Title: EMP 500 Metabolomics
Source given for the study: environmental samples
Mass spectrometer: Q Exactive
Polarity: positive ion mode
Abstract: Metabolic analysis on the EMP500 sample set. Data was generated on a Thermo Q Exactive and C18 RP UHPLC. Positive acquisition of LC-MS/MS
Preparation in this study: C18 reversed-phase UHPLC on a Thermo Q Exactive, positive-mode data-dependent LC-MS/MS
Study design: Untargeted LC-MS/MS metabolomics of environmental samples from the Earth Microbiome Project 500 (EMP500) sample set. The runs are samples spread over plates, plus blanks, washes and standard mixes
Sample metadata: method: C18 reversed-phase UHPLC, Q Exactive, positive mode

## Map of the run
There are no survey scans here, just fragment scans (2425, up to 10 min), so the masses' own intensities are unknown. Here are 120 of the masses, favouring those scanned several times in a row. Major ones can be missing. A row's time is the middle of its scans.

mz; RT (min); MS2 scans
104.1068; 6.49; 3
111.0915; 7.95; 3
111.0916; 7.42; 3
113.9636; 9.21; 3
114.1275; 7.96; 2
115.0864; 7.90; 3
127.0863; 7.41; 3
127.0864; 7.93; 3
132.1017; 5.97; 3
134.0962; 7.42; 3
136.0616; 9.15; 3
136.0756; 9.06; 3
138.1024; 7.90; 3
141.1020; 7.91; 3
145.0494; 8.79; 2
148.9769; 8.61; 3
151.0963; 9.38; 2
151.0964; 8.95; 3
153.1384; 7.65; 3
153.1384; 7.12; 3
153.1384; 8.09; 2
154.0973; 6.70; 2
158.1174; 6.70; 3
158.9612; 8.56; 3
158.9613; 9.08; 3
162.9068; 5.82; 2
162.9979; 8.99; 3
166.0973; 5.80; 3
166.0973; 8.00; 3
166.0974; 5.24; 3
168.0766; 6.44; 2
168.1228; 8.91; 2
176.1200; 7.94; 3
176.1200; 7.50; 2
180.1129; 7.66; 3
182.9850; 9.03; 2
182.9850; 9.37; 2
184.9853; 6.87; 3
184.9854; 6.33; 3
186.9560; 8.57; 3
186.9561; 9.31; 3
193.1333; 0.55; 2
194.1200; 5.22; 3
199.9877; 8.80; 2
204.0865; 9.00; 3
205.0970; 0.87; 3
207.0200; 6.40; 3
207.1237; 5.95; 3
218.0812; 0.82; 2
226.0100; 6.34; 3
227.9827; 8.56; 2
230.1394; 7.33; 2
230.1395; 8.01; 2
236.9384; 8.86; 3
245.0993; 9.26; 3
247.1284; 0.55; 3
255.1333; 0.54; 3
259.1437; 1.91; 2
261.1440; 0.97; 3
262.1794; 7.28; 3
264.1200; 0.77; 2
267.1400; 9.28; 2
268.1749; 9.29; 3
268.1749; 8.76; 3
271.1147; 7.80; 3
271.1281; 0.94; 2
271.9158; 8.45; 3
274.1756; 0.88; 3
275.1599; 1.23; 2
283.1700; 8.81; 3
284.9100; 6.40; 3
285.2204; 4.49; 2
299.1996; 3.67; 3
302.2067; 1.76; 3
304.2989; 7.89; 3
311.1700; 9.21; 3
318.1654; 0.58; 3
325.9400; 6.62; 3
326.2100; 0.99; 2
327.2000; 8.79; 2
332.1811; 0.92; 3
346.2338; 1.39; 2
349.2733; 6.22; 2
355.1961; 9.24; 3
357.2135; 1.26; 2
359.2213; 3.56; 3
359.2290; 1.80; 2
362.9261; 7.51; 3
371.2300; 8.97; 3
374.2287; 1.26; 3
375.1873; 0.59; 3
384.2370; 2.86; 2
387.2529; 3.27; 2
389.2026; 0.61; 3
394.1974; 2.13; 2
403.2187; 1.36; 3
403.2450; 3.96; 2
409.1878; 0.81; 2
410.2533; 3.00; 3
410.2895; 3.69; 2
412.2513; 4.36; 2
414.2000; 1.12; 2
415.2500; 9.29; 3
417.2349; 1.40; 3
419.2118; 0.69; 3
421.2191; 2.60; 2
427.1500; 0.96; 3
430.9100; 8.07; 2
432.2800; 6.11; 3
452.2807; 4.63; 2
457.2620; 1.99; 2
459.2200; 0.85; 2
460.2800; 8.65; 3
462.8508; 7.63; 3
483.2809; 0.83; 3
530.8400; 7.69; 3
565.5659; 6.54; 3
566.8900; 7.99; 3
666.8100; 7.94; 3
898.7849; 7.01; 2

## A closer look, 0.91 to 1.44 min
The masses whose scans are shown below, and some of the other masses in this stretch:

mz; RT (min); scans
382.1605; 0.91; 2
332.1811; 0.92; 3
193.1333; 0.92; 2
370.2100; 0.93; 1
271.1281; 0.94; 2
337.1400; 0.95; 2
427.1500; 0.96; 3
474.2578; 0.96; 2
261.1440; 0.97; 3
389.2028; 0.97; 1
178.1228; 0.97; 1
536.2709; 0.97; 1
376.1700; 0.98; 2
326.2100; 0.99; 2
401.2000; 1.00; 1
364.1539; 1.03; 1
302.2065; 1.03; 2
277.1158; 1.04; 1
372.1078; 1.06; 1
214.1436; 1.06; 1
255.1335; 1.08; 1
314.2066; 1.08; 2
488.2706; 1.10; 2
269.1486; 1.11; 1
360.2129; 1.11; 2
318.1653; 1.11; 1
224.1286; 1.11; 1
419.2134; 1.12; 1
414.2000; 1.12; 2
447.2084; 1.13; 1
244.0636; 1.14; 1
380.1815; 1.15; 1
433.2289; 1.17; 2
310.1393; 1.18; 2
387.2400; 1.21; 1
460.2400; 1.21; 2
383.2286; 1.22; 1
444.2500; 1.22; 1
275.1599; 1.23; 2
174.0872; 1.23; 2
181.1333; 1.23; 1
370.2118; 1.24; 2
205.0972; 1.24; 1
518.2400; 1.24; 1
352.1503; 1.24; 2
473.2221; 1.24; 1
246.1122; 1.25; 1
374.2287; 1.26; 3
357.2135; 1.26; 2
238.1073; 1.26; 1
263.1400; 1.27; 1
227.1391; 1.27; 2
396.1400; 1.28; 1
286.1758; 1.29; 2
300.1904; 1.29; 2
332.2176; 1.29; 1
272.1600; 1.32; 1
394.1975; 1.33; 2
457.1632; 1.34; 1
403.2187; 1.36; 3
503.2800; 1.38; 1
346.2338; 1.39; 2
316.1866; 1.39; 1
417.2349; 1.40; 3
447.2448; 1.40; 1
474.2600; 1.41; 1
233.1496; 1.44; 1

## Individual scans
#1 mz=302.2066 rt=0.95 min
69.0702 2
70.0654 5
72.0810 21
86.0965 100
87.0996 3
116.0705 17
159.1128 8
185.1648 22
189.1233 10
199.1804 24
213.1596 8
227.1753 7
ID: Level 3: related to the [M+H]+ ion of H-Leu-Ile-OH, CCC(C)C(NC(=O)C(N)CC(C)C)C(=O)O, with +C2H3NO (+57.0215 Da). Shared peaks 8, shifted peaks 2. So [M+H]+ of C14H27N3O4. Treat the relationship as a lead only.
Assigned peaks: 69.0702 = C5H9+ | 70.0654 = C4H8N+ | 72.0810 = C4H10N+ | 86.0965 = C5H12N+ | 116.0705 = C5H10NO2+ | 185.1648 = C10H21N2O+ | 189.1233 = C8H17N2O3+ | 199.1804 = C11H23N2O+

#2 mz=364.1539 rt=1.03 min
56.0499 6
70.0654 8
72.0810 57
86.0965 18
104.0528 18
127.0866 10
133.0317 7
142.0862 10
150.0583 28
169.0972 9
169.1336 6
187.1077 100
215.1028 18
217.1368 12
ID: Tentatively Val-Asp-Met, CSCCC(NC(=O)C(CC(=O)O)NC(=O)C(N)C(C)C)C(=O)O or a related isomer (C14H25N3O6S, [M+H]+).
Assigned peaks: 56.0499 = C3H6N+ | 70.0654 = C4H8N+ | 72.0810 = C4H10N+ | 86.0965 = C5H12N+ | 104.0528 = C4H10NS+ | 127.0866 = C6H11N2O+ | 133.0317 = C5H9O2S+ | 142.0862 = C7H12NO2+ | 150.0583 = C5H12NO2S+ | 169.0972 = C8H13N2O2+ | 169.1336 = C9H17N2O+ | 187.1077 = C8H15N2O3+ | 215.1028 = C9H15N2O4+ | 217.1368 = C10H21N2OS+

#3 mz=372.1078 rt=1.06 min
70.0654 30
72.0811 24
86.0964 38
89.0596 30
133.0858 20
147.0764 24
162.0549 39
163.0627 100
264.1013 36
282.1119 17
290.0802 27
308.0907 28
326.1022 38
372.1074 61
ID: Ion C19H18NO7+; neutral C19H17NO7, RDBE 12; structure open.
Assigned peaks: 70.0654 = C4H8N+ | 72.0811 = C4H10N+ | 89.0596 = C4H9O2+ | 162.0549 = C9H8NO2+ | 163.0627 = C9H9NO2+• | 264.1013 = C17H14NO2+ | 282.1119 = C17H16NO3+ | 290.0802 = C18H12NO3+ | 308.0907 = C18H14NO4+ | 326.1022 = C18H16NO5+ | 372.1074 = C19H18NO7+ (precursor)

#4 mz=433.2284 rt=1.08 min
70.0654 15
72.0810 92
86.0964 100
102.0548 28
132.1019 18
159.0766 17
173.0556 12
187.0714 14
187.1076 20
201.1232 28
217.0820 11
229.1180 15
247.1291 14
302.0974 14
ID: Ion C18H33N4O8+, likely [M+H]+ of C18H32N4O8; structure open.
Chance of each structure for C18H32N4O8 [M+H]+: Asp-Leu-Val-Ser, CC(C)CC(NC(=O)C(N)CC(=O)O)C(=O)NC(C(=O)NC(CO)C(=O)O)C(C)C: 0.08 | CC(C)CC(NC(=O)C(CC(=O)O)NC(=O)C(N)C(C)C)C(=O)NC(CO)C(=O)O (in silico): 0.03 | something else: 0.89
Assigned peaks: 70.0654 = C4H8N+ | 72.0810 = C4H10N+ | 86.0964 = C5H12N+ | 102.0548 = C4H8NO2+ | 132.1019 = C6H14NO2+ | 159.0766 = C6H11N2O3+ | 173.0556 = C6H9N2O4+ | 187.0714 = C7H11N2O4+ | 187.1076 = C8H15N2O3+ | 201.1232 = C9H17N2O3+ | 217.0820 = C8H13N2O5+ | 229.1180 = C10H17N2O4+ | 247.1291 = C10H19N2O5+ | 302.0974 = C11H16N3O7+

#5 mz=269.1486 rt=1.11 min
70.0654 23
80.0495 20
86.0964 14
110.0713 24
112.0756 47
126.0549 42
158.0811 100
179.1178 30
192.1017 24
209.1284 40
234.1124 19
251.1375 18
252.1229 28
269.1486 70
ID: Best ion formula, uncertain: C13H21N2O4+.
Assigned peaks: 70.0654 = C4H8N+ | 80.0495 = C5H6N+ | 86.0964 = C5H12N+ | 112.0756 = C6H10NO+ | 126.0549 = C6H8NO2+ | 158.0811 = C7H12NO3+ | 179.1178 = C10H15N2O+ | 192.1017 = C11H14NO2+ | 209.1284 = C11H17N2O2+ | 234.1124 = C13H16NO3+ | 252.1229 = C13H18NO4+ | 269.1486 = C13H21N2O4+ (precursor)

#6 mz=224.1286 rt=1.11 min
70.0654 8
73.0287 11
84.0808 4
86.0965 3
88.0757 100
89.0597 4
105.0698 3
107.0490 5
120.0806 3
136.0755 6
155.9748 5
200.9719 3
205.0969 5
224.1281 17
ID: Best ion formula, uncertain: C12H18NO3+. This scan alone may not settle the call.
Assigned peaks: 70.0654 = C4H8N+ | 73.0287 = C3H5O2+ | 88.0757 = C4H10NO+ | 107.0490 = C7H7O+ | 136.0755 = C8H10NO+ | 224.1281 = C12H18NO3+ (precursor)

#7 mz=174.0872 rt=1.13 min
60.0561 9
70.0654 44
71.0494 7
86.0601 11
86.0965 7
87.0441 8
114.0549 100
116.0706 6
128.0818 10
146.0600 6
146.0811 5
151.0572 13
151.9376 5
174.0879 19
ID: Tentatively 2-oxoarginine, N=C(N)NCCCC(=O)C(=O)O (C6H11N3O3, [M+H]+).
Chance of each structure for C6H11N3O3 [M+H]+: 2-oxoarginine, N=C(N)NCCCC(=O)C(=O)O: 0.51 | something else: 0.49
Assigned peaks: 70.0654 = C4H8N+ | 71.0494 = C4H7O+ | 86.0601 = C4H8NO+ | 86.0965 = C5H12N+ | 87.0441 = C4H7O2+ | 114.0549 = C5H8NO2+ | 116.0706 = C5H10NO2+ | 128.0818 = C5H10N3O+ | 174.0879 = C6H12N3O3+ (precursor)

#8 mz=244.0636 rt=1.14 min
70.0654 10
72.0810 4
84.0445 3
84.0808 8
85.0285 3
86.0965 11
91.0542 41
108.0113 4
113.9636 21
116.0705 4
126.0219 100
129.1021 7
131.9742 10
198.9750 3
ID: Tentatively phenylacetyltaurine, O=C(Cc1ccccc1)NCCS(=O)(=O)O (C10H13NO4S, [M+H]+).
Chance of each structure for C10H13NO4S [M+H]+: phenylacetyltaurine, O=C(Cc1ccccc1)NCCS(=O)(=O)O: 0.63 | something else: 0.37
Assigned peaks: 70.0654 = C4H8N+ | 72.0810 = C4H10N+ | 84.0808 = C5H10N+ | 91.0542 = C7H7+ | 113.9636 = C3NO2S+ | 116.0705 = C5H10NO2+ | 126.0219 = C2H8NO3S+ | 131.9742 = C3H2NO3S+

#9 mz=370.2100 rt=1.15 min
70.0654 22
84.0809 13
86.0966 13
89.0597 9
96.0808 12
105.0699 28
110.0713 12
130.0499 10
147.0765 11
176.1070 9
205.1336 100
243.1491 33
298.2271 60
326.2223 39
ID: Fragments with one fitting formula: 147.0765 C5H11N2O3+, 130.0499 C5H8NO3+, 110.0713 C5H8N3+, 105.0699 C8H9+, 96.0808 C6H10N+, 89.0597 C4H9O2+, 86.0966 C5H12N+, 84.0809 C5H10N+, 70.0654 C4H8N+. Often a marker: 70.0654 (proline immonium); isomers are possible.

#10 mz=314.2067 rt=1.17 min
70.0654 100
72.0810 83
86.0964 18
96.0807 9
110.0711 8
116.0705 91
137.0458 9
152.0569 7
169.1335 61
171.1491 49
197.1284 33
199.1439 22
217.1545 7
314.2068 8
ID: Tentatively Val-Val-Pro, CC(C)C(N)C(=O)NC(C(=O)N1CCCC1C(=O)O)C(C)C or a related isomer (C15H27N3O4, [M+H]+).
Assigned peaks: 70.0654 = C4H8N+ | 72.0810 = C4H10N+ | 86.0964 = C5H12N+ | 96.0807 = C6H10N+ | 110.0711 = C5H8N3+ | 116.0705 = C5H10NO2+ | 169.1335 = C9H17N2O+ | 171.1491 = C9H19N2O+ | 197.1284 = C10H17N2O2+ | 199.1439 = C10H19N2O2+ | 217.1545 = C10H21N2O3+ | 314.2068 = C15H28N3O4+ (precursor)

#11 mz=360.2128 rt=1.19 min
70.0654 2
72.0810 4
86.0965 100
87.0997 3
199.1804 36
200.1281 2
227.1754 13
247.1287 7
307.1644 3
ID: Ion C16H30N3O6+, likely [M+H]+ of C16H29N3O6; structure open.
Chance of each structure for C16H29N3O6 [M+H]+: Ile-Ile-Asp, CCC(C)C(N)C(=O)NC(C(=O)NC(CC(=O)O)C(=O)O)C(C)CC: 0.11 | Ile-Leu-Asp, CCC(C)C(N)C(=O)NC(CC(C)C)C(=O)NC(CC(=O)O)C(=O)O: 0.09 | Leu-Ile-Asp, CCC(C)C(NC(=O)C(N)CC(C)C)C(=O)NC(CC(=O)O)C(=O)O: 0.08 | Leu-Leu-Asp, CC(C)CC(N)C(=O)NC(CC(C)C)C(=O)NC(CC(=O)O)C(=O)O: 0.06 | something else: 0.66
Assigned peaks: 72.0810 = C4H10N+ | 86.0965 = C5H12N+ | 199.1804 = C11H23N2O+ | 227.1754 = C12H23N2O2+ | 247.1287 = C10H19N2O5+

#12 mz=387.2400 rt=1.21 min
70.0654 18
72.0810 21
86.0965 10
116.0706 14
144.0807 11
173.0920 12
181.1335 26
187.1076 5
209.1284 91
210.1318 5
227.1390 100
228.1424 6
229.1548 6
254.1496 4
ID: Fragments with one fitting formula: 173.0920 C7H13N2O3+, 144.0807 C10H10N+, 116.0706 C5H10NO2+, 86.0965 C5H12N+, 72.0810 C4H10N+, 70.0654 C4H8N+. Often a marker: 70.0654 (proline immonium); isomers are possible.

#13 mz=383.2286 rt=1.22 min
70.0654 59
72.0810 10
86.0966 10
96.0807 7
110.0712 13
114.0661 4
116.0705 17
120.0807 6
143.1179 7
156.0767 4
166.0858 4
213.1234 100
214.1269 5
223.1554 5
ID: Ion C18H31N4O5+, likely [M+H]+ of C18H30N4O5; structure open.
Assigned peaks: 70.0654 = C4H8N+ | 72.0810 = C4H10N+ | 86.0966 = C5H12N+ | 96.0807 = C6H10N+ | 110.0712 = C5H8N3+ | 114.0661 = C4H8N3O+ | 116.0705 = C5H10NO2+ | 120.0807 = C8H10N+ | 143.1179 = C7H15N2O+ | 156.0767 = C6H10N3O2+ | 213.1234 = C10H17N2O3+ | 223.1554 = C11H19N4O+

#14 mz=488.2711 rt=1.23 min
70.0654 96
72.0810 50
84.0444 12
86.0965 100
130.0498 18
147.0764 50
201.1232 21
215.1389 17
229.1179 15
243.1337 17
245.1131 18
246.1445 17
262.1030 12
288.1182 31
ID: Best ion formula, uncertain: C21H38N5O8+.
Assigned peaks: 70.0654 = C4H8N+ | 72.0810 = C4H10N+ | 84.0444 = C4H6NO+ | 86.0965 = C5H12N+ | 130.0498 = C5H8NO3+ | 147.0764 = C5H11N2O3+ | 201.1232 = C9H17N2O3+ | 215.1389 = C10H19N2O3+ | 229.1179 = C10H17N2O4+ | 243.1337 = C11H19N2O4+ | 245.1131 = C10H17N2O5+ | 246.1445 = C10H20N3O4+ | 262.1030 = C9H16N3O6+ | 288.1182 = C11H18N3O6+

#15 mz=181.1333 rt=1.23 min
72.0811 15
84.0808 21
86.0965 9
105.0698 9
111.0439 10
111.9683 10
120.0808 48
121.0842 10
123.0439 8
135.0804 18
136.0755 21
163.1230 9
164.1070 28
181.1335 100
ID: The ion is C10H17N2O+.
Assigned peaks: 72.0811 = C4H10N+ | 84.0808 = C5H10N+ | 86.0965 = C5H12N+ | 105.0698 = C8H9+ | 120.0808 = C8H10N+ | 135.0804 = C9H11O+ | 136.0755 = C8H10NO+ | 163.1230 = C10H15N2+ | 164.1070 = C10H14NO+ | 181.1335 = C10H17N2O+ (precursor)

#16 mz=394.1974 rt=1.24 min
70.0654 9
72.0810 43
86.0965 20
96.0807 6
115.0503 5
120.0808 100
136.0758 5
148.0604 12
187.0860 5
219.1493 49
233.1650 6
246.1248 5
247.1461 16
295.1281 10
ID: Ion C19H28N3O6+, likely [M+H]+ of C19H27N3O6; structure open. This scan alone may not settle the call.
Chance of each structure for C19H27N3O6 [M+H]+: Phe-Val-Glu, CC(C)C(NC(=O)C(N)Cc1ccccc1)C(=O)NC(CCC(=O)O)C(=O)O: 0.17 | Val-Phe-Glu, CC(C)C(N)C(=O)NC(Cc1ccccc1)C(=O)NC(CCC(=O)O)C(=O)O: 0.04 | something else: 0.79
Assigned peaks: 70.0654 = C4H8N+ | 72.0810 = C4H10N+ | 86.0965 = C5H12N+ | 96.0807 = C6H10N+ | 115.0503 = C4H7N2O2+ | 120.0808 = C8H10N+ | 136.0758 = C8H10NO+ | 148.0604 = C5H10NO4+ | 187.0860 = C11H11N2O+ | 219.1493 = C13H19N2O+ | 233.1650 = C14H21N2O+ | 295.1281 = C14H19N2O5+

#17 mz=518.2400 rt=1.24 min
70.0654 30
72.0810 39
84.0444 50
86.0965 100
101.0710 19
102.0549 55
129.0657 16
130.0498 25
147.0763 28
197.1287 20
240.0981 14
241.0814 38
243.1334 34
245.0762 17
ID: Fragments with one fitting formula: 147.0763 C5H11N2O3+, 130.0498 C5H8NO3+, 129.0657 C5H9N2O2+, 102.0549 C4H8NO2+, 101.0710 C4H9N2O+, 86.0965 C5H12N+, 84.0444 C4H6NO+, 72.0810 C4H10N+, 70.0654 C4H8N+. Often a marker: 86.0965 (leucine or isoleucine immonium), 84.0444 (glutamate or glutamine fragment), 70.0654 (proline immonium); isomers are possible.

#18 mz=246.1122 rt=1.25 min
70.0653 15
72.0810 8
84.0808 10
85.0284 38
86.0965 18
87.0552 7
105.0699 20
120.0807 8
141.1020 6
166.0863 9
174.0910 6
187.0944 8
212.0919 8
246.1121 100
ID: Best ion formula, uncertain: C14H16NO3+.
Assigned peaks: 70.0653 = C4H8N+ | 72.0810 = C4H10N+ | 84.0808 = C5H10N+ | 85.0284 = C4H5O2+ | 105.0699 = C8H9+ | 120.0807 = C8H10N+ | 166.0863 = C9H12NO2+ | 174.0910 = C11H12NO+ | 246.1121 = C14H16NO3+ (precursor)

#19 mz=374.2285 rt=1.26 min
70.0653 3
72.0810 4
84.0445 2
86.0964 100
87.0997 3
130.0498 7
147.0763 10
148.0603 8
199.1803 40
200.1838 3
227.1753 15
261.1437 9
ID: Tentatively Ile-Ile-Glu, CCC(C)C(N)C(=O)NC(C(=O)NC(CCC(=O)O)C(=O)O)C(C)CC or a related isomer (C17H31N3O6, [M+H]+).
Chance of each structure for C17H31N3O6 [M+H]+: Ile-Ile-Glu, CCC(C)C(N)C(=O)NC(C(=O)NC(CCC(=O)O)C(=O)O)C(C)CC: 0.16 | Leu-Leu-Glu, CC(C)CC(N)C(=O)NC(CC(C)C)C(=O)NC(CCC(=O)O)C(=O)O: 0.10 | Ile-Leu-Glu, CCC(C)C(N)C(=O)NC(CC(C)C)C(=O)NC(CCC(=O)O)C(=O)O: 0.07 | Leu-Ile-Glu, CCC(C)C(NC(=O)C(N)CC(C)C)C(=O)NC(CCC(=O)O)C(=O)O: 0.05 | something else: 0.62
Assigned peaks: 72.0810 = C4H10N+ | 86.0964 = C5H12N+ | 130.0498 = C5H8NO3+ | 147.0763 = C5H11N2O3+ | 148.0603 = C5H10NO4+ | 199.1803 = C11H23N2O+ | 227.1753 = C12H23N2O2+ | 261.1437 = C11H21N2O5+

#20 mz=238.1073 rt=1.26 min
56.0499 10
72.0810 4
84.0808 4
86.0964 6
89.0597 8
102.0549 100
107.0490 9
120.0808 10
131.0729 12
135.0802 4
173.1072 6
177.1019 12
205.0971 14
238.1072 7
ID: Ion C12H16NO4+, likely [M+H]+ of C12H15NO4; structure open.
Assigned peaks: 56.0499 = C3H6N+ | 72.0810 = C4H10N+ | 86.0964 = C5H12N+ | 89.0597 = C4H9O2+ | 102.0549 = C4H8NO2+ | 107.0490 = C7H7O+ | 120.0808 = C8H10N+ | 131.0729 = C9H9N+• | 135.0802 = C9H11O+ | 238.1072 = C12H16NO4+ (precursor)

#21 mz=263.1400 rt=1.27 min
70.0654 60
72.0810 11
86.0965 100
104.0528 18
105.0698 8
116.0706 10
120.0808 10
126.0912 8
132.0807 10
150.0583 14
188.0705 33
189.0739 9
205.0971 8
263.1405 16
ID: Best ion formula, uncertain: C14H19N2O3+. May be an in-source fragment.
Assigned peaks: 70.0654 = C4H8N+ | 72.0810 = C4H10N+ | 86.0965 = C5H12N+ | 105.0698 = C8H9+ | 116.0706 = C5H10NO2+ | 120.0808 = C8H10N+ | 126.0912 = C7H12NO+ | 132.0807 = C9H10N+ | 188.0705 = C11H10NO2+ | 205.0971 = C11H13N2O2+ | 263.1405 = C14H19N2O3+ (precursor)

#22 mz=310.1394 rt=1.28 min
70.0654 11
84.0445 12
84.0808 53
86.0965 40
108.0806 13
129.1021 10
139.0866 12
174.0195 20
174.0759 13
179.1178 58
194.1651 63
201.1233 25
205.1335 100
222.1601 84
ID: Tentative formulas, best first: C14H20N3O5+ 0.73. Top candidate: [M+H]+ of C14H19N3O5. Under C14H20N3O5+: peaks explained: 222.1601 C12H20N3O+, 205.1335 C12H17N2O+, 201.1233 C9H17N2O3+, 194.1651 C11H20N3+, 179.1178 C10H15N2O+, 174.0759 C7H12NO4+, 139.0866 C7H11N2O+, 129.1021 C6H13N2O+, 108.0806 C7H10N+, 86.0965 C5H12N+, 84.0808 C5H10N+, 84.0445 C4H6NO+, 70.0654 C4H8N+.

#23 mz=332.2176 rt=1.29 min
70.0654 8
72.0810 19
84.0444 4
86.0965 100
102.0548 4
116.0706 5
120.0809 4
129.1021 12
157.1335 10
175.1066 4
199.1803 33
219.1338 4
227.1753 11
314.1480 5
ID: Ion C15H30N3O5+, likely [M+H]+ of C15H29N3O5; structure open.
Chance of each structure for C15H29N3O5 [M+H]+: Ile-Ile-Ser, CCC(C)C(N)C(=O)NC(C(=O)NC(CO)C(=O)O)C(C)CC: 0.09 | Ile-Leu-Ser, CCC(C)C(N)C(=O)NC(CC(C)C)C(=O)NC(CO)C(=O)O: 0.08 | Leu-Ile-Ser, CCC(C)C(NC(=O)C(N)CC(C)C)C(=O)NC(CO)C(=O)O: 0.07 | Leu-Leu-Ser, CC(C)CC(N)C(=O)NC(CC(C)C)C(=O)NC(CO)C(=O)O: 0.05 | something else: 0.71
Assigned peaks: 70.0654 = C4H8N+ | 72.0810 = C4H10N+ | 86.0965 = C5H12N+ | 102.0548 = C4H8NO2+ | 116.0706 = C5H10NO2+ | 120.0809 = C8H10N+ | 129.1021 = C6H13N2O+ | 157.1335 = C8H17N2O+ | 199.1803 = C11H23N2O+ | 227.1753 = C12H23N2O2+

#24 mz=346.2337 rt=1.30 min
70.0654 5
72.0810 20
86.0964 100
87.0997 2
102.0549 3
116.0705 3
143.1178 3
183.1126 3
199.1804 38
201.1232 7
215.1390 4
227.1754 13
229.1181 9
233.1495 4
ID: Tentatively Leu-Leu-Thr, CC(C)CC(N)C(=O)NC(CC(C)C)C(=O)NC(C(=O)O)C(C)O or a related isomer (C16H31N3O5, [M+H]+).
Assigned peaks: 70.0654 = C4H8N+ | 72.0810 = C4H10N+ | 86.0964 = C5H12N+ | 199.1804 = C11H23N2O+ | 201.1232 = C9H17N2O3+ | 215.1390 = C10H19N2O3+ | 227.1754 = C12H23N2O2+ | 229.1181 = C10H17N2O4+ | 233.1495 = C10H21N2O4+

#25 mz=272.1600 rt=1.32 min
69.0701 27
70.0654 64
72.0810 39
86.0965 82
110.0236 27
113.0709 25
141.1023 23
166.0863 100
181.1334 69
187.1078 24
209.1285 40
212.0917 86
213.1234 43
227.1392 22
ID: Ion C12H22N3O4+, likely [M+H]+ of C12H21N3O4; structure open.
Assigned peaks: 69.0701 = C5H9+ | 70.0654 = C4H8N+ | 72.0810 = C4H10N+ | 86.0965 = C5H12N+ | 110.0236 = C5H4NO2+ | 113.0709 = C5H9N2O+ | 141.1023 = C7H13N2O+ | 166.0863 = C9H12NO2+ | 181.1334 = C10H17N2O+ | 187.1078 = C8H15N2O3+ | 209.1285 = C11H17N2O2+ | 212.0917 = C10H14NO4+ | 213.1234 = C10H17N2O3+ | 227.1392 = C11H19N2O3+

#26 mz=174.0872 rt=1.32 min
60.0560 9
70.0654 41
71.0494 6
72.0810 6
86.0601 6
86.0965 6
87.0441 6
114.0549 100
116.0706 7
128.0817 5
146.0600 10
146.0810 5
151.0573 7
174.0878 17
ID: Tentatively 2-oxoarginine, N=C(N)NCCCC(=O)C(=O)O (C6H11N3O3, [M+H]+).
Chance of each structure for C6H11N3O3 [M+H]+: 2-oxoarginine, N=C(N)NCCCC(=O)C(=O)O: 0.51 | something else: 0.49
Assigned peaks: 70.0654 = C4H8N+ | 71.0494 = C4H7O+ | 72.0810 = C4H10N+ | 86.0601 = C4H8NO+ | 86.0965 = C5H12N+ | 87.0441 = C4H7O2+ | 114.0549 = C5H8NO2+ | 116.0706 = C5H10NO2+ | 128.0817 = C5H10N3O+ | 174.0878 = C6H12N3O3+ (precursor)

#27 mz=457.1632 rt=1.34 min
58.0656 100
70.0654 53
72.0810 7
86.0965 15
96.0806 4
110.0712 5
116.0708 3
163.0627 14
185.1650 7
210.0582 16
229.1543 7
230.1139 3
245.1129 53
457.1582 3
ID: Tentative formulas, best first: C20H29N2O8S+ 0.44. Fragments with one fitting formula: 86.0965 C5H12N+, 72.0810 C4H10N+, 70.0654 C4H8N+, 58.0656 C3H8N+. Often a marker: 86.0965 (leucine or isoleucine immonium), 70.0654 (proline immonium); isomers are possible.

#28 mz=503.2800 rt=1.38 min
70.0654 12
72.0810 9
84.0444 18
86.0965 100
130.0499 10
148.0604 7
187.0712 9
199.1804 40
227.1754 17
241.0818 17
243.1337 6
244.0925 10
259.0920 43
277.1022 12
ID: Fragments with one fitting formula: 148.0604 C5H10NO4+, 130.0499 C5H8NO3+, 86.0965 C5H12N+, 84.0444 C4H6NO+, 72.0810 C4H10N+, 70.0654 C4H8N+. Often a marker: 86.0965 (leucine or isoleucine immonium), 84.0444 (glutamate or glutamine fragment); isomers are possible.

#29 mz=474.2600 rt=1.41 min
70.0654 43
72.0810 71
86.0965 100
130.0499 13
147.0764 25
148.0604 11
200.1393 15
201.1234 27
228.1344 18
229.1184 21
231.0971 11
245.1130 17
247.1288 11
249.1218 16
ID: Tentative formulas, best first: C25H36N3O6+ 0.12. Fragments with one fitting formula: 148.0604 C5H10NO4+, 147.0764 C5H11N2O3+, 130.0499 C5H8NO3+, 86.0965 C5H12N+, 72.0810 C4H10N+, 70.0654 C4H8N+. Often a marker: 86.0965 (leucine or isoleucine immonium), 70.0654 (proline immonium); isomers are possible.

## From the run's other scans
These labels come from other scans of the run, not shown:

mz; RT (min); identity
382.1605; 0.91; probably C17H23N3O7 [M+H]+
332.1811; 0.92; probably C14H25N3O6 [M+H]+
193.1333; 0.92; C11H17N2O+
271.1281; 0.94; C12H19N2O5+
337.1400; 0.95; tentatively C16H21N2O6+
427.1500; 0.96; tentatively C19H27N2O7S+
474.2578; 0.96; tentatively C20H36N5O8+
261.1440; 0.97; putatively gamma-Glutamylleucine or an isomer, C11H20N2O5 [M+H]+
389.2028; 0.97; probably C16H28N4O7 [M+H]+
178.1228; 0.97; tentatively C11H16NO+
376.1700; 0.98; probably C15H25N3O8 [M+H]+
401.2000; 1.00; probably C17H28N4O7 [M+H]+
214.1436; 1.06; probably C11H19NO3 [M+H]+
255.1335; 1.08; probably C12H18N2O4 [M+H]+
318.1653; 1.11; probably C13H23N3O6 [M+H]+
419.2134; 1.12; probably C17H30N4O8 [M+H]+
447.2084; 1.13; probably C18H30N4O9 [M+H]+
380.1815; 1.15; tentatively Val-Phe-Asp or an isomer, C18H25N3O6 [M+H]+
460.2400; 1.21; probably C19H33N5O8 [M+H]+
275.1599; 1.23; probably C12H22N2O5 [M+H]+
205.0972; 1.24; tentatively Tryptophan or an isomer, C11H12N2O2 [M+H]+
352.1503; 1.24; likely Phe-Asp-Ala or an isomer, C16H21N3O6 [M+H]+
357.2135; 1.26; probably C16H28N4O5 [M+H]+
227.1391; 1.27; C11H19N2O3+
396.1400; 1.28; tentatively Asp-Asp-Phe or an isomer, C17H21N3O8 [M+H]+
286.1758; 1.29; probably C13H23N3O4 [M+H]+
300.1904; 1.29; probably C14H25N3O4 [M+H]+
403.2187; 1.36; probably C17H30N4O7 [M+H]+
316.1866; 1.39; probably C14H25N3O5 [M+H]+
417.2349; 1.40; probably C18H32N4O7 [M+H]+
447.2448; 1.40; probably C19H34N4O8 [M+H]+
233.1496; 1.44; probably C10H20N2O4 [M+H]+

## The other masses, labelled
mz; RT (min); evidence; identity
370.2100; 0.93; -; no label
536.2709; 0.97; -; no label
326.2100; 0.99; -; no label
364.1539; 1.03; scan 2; tentatively Val-Asp-Met or an isomer, C14H25N3O6S [M+H]+
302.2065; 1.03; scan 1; probably C14H27N3O4 [M+H]+
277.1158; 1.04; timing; probably [M+Na]+ of the molecule that gives 255.1335 (C12H18N2O4)
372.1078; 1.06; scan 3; C19H18NO7+
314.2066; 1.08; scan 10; tentatively Val-Val-Pro or an isomer, C15H27N3O4 [M+H]+
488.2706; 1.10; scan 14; tentatively C21H38N5O8+
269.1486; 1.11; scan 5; tentatively C13H21N2O4+
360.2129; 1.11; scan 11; probably C16H29N3O6 [M+H]+
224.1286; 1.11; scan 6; tentatively C12H18NO3+
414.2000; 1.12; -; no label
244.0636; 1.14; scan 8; tentatively phenylacetyltaurine, C10H13NO4S [M+H]+
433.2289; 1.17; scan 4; probably C18H32N4O8 [M+H]+
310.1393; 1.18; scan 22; no label
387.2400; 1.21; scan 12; no label
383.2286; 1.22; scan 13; probably C18H30N4O5 [M+H]+
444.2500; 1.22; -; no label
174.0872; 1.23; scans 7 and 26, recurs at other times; tentatively 2-oxoarginine, C6H11N3O3 [M+H]+ (perhaps background, or a peak's tail)
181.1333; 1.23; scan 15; C10H17N2O+
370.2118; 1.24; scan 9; no label
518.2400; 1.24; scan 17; no label
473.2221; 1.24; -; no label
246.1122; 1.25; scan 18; tentatively C14H16NO3+
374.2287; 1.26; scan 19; tentatively Ile-Ile-Glu or an isomer, C17H31N3O6 [M+H]+
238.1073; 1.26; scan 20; probably C12H15NO4 [M+H]+
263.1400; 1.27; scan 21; tentatively C14H19N2O3+
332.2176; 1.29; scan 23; probably C15H29N3O5 [M+H]+
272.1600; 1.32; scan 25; probably C12H21N3O4 [M+H]+
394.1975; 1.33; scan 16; probably C19H27N3O6 [M+H]+
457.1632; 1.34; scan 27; no label
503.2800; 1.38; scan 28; no label
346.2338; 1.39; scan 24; tentatively Leu-Leu-Thr or an isomer, C16H31N3O5 [M+H]+
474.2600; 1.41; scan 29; no label

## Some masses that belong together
- At 1.08 min, 2 masses probably come from one molecule, C12H18N2O4: 255.1335 [M+H]+ and 277.1158 [M+Na]+.